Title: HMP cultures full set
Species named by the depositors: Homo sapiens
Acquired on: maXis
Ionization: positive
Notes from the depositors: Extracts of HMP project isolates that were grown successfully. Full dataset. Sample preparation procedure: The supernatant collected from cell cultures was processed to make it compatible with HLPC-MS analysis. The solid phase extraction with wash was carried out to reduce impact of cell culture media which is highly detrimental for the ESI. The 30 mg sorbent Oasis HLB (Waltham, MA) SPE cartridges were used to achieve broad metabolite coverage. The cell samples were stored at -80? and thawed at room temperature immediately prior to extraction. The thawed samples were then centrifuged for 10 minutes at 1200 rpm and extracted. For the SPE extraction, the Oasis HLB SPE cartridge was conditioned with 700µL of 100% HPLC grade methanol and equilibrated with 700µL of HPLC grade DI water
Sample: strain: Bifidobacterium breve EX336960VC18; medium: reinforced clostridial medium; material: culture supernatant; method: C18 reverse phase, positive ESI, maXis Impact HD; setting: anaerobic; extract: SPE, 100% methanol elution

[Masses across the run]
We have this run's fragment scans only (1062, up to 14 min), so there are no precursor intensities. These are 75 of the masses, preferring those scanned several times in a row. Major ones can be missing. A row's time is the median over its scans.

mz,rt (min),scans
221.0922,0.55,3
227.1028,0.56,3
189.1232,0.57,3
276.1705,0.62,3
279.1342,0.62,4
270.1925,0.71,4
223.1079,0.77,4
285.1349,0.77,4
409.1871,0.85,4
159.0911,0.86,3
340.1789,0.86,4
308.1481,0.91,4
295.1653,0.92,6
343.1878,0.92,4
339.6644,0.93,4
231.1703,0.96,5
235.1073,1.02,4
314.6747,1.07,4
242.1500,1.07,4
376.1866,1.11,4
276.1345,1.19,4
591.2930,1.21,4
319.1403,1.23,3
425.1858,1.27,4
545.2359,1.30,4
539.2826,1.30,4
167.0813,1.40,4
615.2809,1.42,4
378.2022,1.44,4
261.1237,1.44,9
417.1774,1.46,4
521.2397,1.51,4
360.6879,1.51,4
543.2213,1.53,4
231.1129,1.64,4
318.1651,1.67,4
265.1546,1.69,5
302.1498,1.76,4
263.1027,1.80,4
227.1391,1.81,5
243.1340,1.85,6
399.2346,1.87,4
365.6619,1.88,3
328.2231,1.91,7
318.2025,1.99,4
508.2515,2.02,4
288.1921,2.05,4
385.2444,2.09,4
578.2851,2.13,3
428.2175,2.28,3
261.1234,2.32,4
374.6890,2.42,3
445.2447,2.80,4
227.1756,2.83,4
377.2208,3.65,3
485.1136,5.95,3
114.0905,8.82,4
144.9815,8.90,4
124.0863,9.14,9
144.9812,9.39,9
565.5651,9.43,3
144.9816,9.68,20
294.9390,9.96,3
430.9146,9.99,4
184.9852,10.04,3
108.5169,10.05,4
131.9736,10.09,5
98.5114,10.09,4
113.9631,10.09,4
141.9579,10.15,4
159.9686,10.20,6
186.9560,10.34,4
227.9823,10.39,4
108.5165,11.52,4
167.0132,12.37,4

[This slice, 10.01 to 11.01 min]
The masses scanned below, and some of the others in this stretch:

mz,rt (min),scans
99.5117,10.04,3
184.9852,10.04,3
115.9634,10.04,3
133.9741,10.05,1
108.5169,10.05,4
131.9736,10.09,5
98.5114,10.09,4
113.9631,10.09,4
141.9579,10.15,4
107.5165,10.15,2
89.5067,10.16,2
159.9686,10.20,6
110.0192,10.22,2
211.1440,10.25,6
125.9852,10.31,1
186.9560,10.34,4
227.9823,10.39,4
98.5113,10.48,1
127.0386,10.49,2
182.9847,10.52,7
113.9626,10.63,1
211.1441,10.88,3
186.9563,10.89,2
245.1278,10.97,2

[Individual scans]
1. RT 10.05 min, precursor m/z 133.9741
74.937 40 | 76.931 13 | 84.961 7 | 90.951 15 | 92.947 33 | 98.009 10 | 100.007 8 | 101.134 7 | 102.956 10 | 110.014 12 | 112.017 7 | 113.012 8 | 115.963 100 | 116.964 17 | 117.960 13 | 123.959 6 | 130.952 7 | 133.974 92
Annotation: Likely inorganic or metal-containing ion.

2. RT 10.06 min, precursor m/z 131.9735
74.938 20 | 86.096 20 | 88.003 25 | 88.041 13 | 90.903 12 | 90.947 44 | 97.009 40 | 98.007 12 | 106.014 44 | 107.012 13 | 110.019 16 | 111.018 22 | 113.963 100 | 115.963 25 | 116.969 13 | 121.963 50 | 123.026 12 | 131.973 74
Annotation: Likely inorganic or metal-containing ion. This scan alone may not settle the call.

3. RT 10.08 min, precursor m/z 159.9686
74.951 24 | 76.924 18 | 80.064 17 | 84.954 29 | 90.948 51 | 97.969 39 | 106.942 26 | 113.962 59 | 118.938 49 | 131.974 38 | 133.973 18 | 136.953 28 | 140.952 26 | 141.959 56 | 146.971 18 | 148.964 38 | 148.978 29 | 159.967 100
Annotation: Precursor loses CO to 131.974, CH2O2 to 113.962.

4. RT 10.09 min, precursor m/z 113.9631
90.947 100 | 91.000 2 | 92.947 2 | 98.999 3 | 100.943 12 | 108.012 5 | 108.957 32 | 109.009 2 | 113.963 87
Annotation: Likely inorganic or metal-containing ion.

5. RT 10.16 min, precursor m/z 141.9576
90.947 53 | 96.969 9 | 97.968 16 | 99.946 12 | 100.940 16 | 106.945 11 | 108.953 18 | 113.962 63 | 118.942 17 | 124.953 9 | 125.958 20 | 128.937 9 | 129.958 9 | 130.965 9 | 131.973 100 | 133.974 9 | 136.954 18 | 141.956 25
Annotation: Likely inorganic or metal-containing ion.

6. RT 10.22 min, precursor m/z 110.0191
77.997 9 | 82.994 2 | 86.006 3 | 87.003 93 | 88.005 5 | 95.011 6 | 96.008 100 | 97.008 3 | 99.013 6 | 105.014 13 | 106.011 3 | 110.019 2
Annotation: Likely inorganic or metal-containing ion.

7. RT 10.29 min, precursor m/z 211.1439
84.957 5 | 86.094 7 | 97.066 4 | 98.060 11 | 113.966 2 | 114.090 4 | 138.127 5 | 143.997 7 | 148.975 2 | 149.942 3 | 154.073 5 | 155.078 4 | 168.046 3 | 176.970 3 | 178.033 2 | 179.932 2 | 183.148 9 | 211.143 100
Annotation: [M+H]+ of C11H18N2O2; a weak lead is Cyclo(proline-leucine), CC(C)CC1NC(=O)C2CCCN2C1=O or something close to it.

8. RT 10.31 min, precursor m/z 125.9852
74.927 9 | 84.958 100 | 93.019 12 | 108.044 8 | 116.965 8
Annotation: Likely calcium adduct ion: CaC3H4NO2+. This scan alone may not settle the call.

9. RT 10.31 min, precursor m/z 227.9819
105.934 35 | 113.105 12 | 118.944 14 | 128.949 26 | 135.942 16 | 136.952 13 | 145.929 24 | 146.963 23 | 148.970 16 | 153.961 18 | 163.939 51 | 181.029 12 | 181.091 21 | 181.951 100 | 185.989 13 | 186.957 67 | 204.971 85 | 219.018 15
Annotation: Likely inorganic or metal-containing ion. This scan alone may not settle the call.

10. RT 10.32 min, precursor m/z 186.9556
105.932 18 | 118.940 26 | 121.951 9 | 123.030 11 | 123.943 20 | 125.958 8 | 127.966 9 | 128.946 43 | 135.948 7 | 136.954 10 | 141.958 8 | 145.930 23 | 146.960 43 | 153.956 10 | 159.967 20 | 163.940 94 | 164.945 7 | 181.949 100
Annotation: Likely inorganic or metal-containing ion.

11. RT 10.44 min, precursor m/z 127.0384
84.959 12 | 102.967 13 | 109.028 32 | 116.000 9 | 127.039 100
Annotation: Ion formula C6H7O3+; adduct and structure open.

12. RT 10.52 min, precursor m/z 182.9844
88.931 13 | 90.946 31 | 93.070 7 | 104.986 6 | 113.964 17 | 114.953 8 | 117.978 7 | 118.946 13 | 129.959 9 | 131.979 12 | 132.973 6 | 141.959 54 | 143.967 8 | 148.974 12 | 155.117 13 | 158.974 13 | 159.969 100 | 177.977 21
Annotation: Likely inorganic or metal-containing ion. This scan alone may not settle the call.

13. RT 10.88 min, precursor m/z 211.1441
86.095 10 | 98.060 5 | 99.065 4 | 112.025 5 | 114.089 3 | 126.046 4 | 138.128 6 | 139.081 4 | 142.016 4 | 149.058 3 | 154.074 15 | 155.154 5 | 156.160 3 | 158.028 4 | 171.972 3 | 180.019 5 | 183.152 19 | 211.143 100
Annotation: Best ion formula, uncertain: C11H19N2O2+.

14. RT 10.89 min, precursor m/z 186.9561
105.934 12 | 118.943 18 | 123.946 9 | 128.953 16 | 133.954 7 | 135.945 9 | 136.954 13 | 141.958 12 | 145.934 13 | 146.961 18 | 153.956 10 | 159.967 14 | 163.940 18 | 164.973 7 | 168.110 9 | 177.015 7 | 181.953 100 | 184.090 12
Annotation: Likely inorganic or metal-containing ion. This scan alone may not settle the call.

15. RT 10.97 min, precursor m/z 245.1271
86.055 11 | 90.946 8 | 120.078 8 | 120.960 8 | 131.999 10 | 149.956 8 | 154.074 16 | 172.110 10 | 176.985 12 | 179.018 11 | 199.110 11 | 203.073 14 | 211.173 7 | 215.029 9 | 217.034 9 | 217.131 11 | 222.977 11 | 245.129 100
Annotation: Ion formula C14H17N2O2+; adduct and structure open. This scan alone may not settle the call.

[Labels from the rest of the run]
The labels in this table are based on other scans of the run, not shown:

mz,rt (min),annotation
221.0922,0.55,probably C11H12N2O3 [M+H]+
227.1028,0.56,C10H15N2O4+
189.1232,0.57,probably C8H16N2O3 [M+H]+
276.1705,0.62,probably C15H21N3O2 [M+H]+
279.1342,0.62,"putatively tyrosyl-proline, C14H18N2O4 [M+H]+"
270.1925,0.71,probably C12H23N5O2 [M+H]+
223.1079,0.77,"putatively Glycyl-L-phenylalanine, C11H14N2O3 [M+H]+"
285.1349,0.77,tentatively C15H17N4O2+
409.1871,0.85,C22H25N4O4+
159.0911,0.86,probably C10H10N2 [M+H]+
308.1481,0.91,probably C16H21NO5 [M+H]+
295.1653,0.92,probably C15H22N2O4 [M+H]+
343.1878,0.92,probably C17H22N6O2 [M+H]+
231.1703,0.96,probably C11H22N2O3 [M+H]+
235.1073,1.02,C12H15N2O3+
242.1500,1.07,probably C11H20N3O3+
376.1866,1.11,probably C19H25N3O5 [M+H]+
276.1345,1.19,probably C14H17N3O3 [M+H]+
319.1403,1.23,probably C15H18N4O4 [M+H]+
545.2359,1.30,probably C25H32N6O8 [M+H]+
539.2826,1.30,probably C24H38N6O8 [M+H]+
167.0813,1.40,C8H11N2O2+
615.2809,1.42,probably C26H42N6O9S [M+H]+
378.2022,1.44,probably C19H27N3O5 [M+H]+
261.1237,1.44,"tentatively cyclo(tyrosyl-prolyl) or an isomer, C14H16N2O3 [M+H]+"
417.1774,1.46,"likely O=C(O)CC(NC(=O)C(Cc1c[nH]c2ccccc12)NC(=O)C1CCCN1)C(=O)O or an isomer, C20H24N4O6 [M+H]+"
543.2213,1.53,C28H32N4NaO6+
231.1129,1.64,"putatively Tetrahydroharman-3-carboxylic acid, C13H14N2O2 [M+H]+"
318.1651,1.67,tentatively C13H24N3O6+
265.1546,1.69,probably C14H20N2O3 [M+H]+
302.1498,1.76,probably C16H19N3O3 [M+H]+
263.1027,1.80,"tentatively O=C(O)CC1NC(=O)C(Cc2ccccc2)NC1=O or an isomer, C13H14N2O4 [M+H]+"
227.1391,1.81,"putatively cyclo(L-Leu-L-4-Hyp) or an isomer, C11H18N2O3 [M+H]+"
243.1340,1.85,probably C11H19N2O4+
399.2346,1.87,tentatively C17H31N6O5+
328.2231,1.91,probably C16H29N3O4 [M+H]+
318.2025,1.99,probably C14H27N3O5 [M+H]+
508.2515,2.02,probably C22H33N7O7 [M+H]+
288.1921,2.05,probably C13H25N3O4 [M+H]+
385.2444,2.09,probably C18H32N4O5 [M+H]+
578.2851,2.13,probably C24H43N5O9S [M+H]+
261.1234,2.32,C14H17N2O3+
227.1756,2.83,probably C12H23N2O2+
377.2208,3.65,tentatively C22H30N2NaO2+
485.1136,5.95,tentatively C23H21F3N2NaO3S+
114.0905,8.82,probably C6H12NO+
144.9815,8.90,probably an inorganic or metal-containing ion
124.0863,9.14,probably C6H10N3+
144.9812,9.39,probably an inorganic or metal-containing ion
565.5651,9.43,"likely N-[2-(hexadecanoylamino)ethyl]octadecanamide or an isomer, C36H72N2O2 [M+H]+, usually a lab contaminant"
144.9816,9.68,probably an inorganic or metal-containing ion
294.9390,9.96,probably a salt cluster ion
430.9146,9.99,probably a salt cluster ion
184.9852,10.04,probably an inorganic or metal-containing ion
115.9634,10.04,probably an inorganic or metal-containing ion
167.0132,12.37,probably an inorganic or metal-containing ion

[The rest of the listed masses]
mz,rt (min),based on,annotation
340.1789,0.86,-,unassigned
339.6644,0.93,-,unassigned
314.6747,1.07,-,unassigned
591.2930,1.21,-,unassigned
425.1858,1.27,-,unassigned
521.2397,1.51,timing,probably [2M+H]+ of the molecule that gives 261.1237 (tentatively cyclo(tyrosyl-prolyl) or an isomer)
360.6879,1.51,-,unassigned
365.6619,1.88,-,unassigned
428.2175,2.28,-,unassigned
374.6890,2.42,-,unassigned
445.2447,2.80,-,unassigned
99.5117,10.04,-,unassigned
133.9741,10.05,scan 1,probably an inorganic or metal-containing ion
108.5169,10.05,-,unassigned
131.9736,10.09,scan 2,probably an inorganic or metal-containing ion
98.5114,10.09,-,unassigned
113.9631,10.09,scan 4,probably an inorganic or metal-containing ion
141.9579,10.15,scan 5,probably an inorganic or metal-containing ion
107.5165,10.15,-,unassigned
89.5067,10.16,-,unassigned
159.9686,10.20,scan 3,unassigned
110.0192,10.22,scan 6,probably an inorganic or metal-containing ion
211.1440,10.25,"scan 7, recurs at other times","tentatively Cyclo(proline-leucine) or an isomer, C11H18N2O2 [M+H]+ (perhaps background, or a peak's tail)"
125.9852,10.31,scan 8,probably a calcium adduct ion
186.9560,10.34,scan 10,probably an inorganic or metal-containing ion
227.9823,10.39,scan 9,probably an inorganic or metal-containing ion
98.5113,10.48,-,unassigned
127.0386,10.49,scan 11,probably C6H7O3+
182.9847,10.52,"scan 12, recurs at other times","probably an inorganic or metal-containing ion (perhaps background, or a peak's tail)"
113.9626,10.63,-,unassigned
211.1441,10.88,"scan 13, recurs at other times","tentatively C11H19N2O2+ (perhaps background, or a peak's tail)"
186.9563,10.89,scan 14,probably an inorganic or metal-containing ion
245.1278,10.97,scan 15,probably C14H17N2O2+
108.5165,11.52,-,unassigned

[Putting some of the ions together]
- At 1.44 min, 2 masses probably come from one molecule, tentatively cyclo(tyrosyl-prolyl) or an isomer (C14H16N2O3): 261.1237 [M+H]+ and 521.2397 [2M+H]+.